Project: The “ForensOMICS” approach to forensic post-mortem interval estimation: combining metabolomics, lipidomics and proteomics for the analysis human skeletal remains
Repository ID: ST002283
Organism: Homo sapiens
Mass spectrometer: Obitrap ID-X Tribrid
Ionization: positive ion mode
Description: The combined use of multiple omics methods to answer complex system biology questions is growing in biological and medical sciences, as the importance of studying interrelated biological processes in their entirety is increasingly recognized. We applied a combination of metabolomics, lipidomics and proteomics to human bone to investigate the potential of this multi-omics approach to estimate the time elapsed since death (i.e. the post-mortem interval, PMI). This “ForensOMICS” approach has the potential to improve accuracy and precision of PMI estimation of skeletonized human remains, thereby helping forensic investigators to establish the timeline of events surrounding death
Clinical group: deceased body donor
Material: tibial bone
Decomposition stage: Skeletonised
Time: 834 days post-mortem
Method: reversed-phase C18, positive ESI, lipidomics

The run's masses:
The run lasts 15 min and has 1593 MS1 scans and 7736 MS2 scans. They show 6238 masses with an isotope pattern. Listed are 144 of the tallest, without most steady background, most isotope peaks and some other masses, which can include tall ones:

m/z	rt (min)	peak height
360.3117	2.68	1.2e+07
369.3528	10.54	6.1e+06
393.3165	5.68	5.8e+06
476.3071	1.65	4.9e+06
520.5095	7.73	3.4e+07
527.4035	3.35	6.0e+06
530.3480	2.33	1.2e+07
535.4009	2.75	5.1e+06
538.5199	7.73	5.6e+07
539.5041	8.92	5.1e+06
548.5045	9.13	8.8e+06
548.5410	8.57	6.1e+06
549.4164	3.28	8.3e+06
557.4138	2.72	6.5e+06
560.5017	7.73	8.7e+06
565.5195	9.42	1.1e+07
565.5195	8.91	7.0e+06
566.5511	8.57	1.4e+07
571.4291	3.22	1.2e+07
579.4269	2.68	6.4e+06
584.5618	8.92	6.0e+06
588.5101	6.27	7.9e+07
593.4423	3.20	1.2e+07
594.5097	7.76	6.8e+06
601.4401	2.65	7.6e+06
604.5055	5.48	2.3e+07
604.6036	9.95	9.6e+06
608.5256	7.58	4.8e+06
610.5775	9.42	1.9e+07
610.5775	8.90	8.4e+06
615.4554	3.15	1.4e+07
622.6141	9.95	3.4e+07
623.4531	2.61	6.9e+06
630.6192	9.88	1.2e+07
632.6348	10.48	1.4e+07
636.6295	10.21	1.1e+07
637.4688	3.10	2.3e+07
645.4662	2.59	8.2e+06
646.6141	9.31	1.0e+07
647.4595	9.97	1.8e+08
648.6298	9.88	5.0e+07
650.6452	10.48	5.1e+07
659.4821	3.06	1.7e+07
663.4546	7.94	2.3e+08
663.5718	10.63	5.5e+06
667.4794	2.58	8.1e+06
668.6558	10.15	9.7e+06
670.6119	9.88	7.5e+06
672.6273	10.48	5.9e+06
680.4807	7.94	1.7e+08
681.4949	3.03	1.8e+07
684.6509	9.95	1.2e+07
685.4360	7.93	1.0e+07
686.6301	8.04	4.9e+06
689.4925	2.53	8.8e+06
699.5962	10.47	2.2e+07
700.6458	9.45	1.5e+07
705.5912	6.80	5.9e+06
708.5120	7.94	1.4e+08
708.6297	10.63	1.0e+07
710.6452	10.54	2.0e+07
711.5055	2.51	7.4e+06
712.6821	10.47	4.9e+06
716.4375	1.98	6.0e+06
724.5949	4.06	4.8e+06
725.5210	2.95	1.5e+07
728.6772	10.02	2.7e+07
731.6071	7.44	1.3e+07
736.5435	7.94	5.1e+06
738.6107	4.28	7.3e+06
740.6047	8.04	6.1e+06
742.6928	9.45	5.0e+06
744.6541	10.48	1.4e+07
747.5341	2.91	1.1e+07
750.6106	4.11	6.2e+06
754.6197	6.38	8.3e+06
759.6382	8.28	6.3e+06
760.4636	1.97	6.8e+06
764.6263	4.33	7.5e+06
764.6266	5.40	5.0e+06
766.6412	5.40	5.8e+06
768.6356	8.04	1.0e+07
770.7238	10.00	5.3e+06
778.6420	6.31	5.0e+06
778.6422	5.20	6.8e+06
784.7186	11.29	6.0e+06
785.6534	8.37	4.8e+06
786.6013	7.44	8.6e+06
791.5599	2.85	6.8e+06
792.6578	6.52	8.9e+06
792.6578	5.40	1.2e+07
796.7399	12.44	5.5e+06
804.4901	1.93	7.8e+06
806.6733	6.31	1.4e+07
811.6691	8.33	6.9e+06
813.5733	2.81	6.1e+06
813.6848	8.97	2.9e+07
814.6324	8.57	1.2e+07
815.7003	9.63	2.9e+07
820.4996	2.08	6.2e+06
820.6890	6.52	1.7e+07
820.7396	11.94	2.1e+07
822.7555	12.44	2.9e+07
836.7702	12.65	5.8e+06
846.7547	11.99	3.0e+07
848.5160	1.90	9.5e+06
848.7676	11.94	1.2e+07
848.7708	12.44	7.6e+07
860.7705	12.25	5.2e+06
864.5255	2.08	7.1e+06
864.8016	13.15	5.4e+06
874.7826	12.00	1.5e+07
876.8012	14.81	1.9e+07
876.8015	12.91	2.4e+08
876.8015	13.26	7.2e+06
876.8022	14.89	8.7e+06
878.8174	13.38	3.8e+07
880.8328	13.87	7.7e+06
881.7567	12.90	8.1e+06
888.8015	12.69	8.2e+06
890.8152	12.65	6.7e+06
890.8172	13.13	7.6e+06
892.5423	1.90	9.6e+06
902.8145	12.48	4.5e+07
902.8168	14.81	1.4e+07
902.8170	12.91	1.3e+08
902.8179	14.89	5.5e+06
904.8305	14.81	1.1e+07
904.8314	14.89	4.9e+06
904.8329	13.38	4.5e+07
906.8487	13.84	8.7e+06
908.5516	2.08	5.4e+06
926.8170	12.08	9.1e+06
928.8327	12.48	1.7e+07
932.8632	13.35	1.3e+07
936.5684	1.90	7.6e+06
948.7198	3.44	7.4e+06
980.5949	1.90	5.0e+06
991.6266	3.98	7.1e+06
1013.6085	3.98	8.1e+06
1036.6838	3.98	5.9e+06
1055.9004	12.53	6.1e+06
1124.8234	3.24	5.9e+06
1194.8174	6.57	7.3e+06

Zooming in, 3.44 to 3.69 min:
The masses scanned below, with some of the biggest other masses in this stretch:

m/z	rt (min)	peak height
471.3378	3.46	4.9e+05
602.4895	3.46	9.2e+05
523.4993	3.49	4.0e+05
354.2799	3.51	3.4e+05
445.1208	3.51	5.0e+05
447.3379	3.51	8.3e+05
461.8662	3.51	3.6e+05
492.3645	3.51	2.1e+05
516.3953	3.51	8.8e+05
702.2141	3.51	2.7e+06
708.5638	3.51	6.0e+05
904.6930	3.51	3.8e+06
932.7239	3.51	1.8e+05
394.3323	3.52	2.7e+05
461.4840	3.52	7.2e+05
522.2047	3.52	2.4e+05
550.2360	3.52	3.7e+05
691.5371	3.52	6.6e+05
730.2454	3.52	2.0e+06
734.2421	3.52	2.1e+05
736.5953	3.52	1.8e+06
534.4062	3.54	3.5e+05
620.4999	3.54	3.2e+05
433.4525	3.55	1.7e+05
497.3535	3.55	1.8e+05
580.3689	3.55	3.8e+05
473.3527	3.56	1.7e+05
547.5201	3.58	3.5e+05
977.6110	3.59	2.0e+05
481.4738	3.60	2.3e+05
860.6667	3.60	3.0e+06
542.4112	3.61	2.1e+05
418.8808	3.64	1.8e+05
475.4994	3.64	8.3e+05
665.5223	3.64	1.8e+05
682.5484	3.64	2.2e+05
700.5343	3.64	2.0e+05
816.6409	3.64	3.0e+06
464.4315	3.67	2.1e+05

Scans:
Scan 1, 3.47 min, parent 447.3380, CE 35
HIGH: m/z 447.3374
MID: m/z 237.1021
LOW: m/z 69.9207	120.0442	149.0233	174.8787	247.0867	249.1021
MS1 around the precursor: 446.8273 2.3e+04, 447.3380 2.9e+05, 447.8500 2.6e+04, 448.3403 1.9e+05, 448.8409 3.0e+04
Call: Ranked ion formulas (unconfirmed): C30H43N2O+ 0.16.

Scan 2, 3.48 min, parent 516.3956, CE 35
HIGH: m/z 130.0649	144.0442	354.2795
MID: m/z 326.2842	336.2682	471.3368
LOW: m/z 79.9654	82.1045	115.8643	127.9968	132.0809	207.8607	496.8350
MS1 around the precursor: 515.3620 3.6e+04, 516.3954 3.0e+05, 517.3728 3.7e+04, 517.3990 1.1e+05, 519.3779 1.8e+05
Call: Precursor loses C2H7N to 471.3368. Fragments with one fitting formula: 130.0649 C9H8N+. Ranked ion formulas (unconfirmed): C34H50N3O+ 0.36.

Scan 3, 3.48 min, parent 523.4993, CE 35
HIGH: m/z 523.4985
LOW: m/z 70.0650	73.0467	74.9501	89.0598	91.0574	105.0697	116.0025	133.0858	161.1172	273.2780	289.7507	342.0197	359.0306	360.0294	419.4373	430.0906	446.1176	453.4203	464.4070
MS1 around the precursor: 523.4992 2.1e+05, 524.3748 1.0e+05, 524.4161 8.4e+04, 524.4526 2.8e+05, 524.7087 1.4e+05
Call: Fragments with one fitting formula: 161.1172 C8H17O3+, 105.0697 C8H9+, 89.0598 C4H9O2+, 70.0650 C4H8N+.

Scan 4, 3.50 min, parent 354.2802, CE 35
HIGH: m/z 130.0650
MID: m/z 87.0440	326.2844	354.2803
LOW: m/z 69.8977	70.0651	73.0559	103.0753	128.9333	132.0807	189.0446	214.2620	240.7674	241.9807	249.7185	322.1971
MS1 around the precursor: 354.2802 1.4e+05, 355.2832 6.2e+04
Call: Precursor loses CO to 326.2844. Fragments with one fitting formula: 130.0650 C9H8N+, 87.0440 C4H7O2+. Ranked ion formulas (unconfirmed): C24H36NO+ 0.26.

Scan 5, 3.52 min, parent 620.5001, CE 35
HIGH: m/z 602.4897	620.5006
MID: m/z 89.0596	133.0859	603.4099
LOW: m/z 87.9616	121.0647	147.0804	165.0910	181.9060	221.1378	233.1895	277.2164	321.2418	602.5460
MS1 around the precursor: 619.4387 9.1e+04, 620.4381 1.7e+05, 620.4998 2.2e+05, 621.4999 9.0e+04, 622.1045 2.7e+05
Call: Precursor loses H2O to 602.4897. Fragments with one fitting formula: 89.0596 C4H9O2+. Ranked ion formulas (unconfirmed): C34H71NO6P+ 0.78; C36H66N3O5+ 0.21. The first would be C34H70NO6P as [M+H]+.

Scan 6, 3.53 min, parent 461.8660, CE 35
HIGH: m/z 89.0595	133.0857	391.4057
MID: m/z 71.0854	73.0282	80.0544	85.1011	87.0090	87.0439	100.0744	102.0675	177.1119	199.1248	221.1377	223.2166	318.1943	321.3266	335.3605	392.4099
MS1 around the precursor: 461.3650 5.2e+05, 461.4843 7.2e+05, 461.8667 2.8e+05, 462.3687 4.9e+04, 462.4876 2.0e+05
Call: Fragments with one fitting formula: 89.0595 C4H9O2+, 87.0439 C4H7O2+, 85.1011 C6H13+, 73.0282 C3H5O2+, 71.0854 C5H11+. The spectrum may be mixed.

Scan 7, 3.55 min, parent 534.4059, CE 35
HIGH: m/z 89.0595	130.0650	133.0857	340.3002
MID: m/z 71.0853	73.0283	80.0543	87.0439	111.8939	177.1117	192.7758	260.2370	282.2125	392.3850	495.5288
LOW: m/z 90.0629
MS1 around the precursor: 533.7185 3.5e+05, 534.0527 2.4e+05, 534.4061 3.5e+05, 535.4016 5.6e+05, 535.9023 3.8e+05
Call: Fragments with one fitting formula: 130.0650 C9H8N+, 89.0595 C4H9O2+, 87.0439 C4H7O2+, 73.0283 C3H5O2+, 71.0853 C5H11+. The spectrum may be mixed.

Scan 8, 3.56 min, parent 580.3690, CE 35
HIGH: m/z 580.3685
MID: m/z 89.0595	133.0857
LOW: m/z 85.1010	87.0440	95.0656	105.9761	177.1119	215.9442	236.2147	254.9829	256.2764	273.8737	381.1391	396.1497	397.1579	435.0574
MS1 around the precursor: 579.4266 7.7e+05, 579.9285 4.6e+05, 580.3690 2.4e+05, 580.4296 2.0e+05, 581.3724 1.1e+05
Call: Fragments with one fitting formula: 89.0595 C4H9O2+, 87.0440 C4H7O2+, 85.1010 C6H13+. The spectrum may be mixed.

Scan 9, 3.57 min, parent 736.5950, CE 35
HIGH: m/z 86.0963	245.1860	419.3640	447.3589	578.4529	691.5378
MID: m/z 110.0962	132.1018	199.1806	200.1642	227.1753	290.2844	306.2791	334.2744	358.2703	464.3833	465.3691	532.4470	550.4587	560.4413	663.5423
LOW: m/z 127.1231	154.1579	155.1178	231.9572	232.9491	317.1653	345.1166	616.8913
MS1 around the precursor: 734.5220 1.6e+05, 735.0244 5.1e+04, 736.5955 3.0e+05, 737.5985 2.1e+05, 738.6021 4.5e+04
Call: Precursor loses C2H7N to 691.5378. Fragments with one fitting formula: 132.1018 C6H14NO2+, 110.0962 C7H12N+, 86.0963 C5H12N+.

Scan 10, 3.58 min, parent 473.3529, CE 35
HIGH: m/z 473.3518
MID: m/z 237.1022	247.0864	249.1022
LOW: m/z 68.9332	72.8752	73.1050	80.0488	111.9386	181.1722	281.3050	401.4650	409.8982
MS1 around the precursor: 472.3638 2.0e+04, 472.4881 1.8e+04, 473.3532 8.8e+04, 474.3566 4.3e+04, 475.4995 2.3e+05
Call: Best ion formula, uncertain: C32H45N2O+. Confidence 0.71.
Chance of each structure for C32H44N2O [M+H]+: CCCCC(CC)CC1(CC(CC)CCCC)c2ccccc2-c2ccc(-c3nnc(C)o3)cc21: 6%; 2-(9,9-dioctylfluoren-2-yl)-5-methyl-1,3,4-oxadiazole, CCCCCCCCC1(CCCCCCCC)c2ccccc2-c2ccc(-c3nnc(C)o3)cc21: 5%; something else: 89%

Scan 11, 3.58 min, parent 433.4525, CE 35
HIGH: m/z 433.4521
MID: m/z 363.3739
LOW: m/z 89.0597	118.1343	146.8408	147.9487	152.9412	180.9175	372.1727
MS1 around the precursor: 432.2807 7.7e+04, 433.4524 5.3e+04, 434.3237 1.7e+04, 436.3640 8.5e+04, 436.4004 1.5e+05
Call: Best ion formula, uncertain: C29H57N2+.

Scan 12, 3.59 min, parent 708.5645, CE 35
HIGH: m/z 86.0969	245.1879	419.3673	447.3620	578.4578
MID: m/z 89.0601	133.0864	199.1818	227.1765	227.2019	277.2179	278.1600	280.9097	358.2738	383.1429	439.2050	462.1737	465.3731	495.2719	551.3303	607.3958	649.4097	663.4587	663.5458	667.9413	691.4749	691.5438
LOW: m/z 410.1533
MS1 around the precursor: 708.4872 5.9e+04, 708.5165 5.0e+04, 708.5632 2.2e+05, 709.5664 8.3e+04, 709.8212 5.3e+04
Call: Best ion formula, uncertain: C39H74N5O6+. This ion alone may not settle the call. Confidence 0.74.

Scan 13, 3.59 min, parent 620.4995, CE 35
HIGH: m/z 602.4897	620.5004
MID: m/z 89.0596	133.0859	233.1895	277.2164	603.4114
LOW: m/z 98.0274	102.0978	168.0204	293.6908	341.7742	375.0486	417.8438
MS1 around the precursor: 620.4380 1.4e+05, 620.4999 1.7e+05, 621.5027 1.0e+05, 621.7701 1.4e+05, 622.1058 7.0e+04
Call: Precursor loses H2O to 602.4897. Fragments with one fitting formula: 89.0596 C4H9O2+. Ranked ion formulas (unconfirmed): C36H66N3O5+ 0.79. The first would be C36H65N3O5 as [M+H]+.

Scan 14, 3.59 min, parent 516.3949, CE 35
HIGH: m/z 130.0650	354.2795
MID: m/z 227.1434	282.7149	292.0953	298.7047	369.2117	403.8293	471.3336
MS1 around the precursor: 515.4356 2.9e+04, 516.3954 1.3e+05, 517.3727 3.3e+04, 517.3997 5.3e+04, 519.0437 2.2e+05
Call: Fragments with one fitting formula: 130.0650 C9H8N+. Ranked ion formulas (unconfirmed): C34H50N3O+ 0.08.

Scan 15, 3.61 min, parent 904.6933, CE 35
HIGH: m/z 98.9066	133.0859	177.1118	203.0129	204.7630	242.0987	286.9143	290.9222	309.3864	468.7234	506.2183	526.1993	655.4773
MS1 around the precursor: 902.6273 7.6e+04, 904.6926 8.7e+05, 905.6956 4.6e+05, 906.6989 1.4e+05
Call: Best ion formula, uncertain: C46H98NO15+. A better scan would help confirm this. Much of the strong signal is not assigned to this ion.

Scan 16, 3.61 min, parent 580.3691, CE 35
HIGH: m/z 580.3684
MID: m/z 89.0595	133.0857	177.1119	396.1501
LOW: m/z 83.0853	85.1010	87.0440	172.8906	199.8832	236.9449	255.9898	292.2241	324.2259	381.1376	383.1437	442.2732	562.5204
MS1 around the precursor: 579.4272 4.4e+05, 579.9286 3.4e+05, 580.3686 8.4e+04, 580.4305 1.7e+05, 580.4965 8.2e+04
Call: Fragments with one fitting formula: 89.0595 C4H9O2+, 87.0440 C4H7O2+, 85.1010 C6H13+, 83.0853 C6H11+. The spectrum may be mixed.

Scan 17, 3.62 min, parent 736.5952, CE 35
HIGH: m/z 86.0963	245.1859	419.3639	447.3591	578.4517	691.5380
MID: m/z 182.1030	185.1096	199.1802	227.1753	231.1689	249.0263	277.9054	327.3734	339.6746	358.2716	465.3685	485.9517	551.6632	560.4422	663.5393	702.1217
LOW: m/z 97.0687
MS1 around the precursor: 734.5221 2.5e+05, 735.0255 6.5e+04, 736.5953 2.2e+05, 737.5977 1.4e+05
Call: Precursor loses C2H7N to 691.5380. Fragments with one fitting formula: 86.0963 C5H12N+.

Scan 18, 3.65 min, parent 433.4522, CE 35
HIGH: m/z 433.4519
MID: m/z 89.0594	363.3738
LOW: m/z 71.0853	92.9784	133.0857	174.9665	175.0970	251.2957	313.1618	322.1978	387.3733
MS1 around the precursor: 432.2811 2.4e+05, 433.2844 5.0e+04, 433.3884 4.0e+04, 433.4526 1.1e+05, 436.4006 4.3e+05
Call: Best ion formula, uncertain: C29H57N2+.

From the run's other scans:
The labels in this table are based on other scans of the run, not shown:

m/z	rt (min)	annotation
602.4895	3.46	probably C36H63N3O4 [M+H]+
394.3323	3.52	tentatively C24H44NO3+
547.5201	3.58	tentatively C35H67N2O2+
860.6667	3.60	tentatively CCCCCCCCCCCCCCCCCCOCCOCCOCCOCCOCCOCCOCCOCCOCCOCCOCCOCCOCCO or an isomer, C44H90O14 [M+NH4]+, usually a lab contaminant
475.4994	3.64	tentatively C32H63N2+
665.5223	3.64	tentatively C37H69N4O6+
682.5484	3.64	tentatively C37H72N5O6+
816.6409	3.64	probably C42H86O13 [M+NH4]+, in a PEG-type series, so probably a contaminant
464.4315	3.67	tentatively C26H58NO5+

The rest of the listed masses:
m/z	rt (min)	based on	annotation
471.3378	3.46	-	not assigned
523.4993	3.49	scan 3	not assigned
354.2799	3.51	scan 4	not assigned
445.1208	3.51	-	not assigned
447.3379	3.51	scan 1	not assigned
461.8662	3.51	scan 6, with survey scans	probably an isotope peak of 461.3645
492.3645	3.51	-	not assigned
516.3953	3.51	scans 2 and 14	not assigned
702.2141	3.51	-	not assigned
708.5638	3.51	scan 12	tentatively C39H74N5O6+
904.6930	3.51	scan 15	tentatively C46H98NO15+ (the spectrum may be mixed), in a PEG-type series, so probably a contaminant
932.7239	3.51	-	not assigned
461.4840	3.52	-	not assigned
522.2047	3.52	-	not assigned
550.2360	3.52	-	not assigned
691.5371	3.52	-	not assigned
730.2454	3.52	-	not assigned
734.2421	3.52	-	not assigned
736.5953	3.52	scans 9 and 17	not assigned
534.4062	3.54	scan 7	not assigned
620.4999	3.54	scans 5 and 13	not assigned
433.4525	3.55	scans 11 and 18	tentatively C29H57N2+
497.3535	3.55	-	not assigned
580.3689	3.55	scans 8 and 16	not assigned
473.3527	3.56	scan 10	tentatively C32H45N2O+
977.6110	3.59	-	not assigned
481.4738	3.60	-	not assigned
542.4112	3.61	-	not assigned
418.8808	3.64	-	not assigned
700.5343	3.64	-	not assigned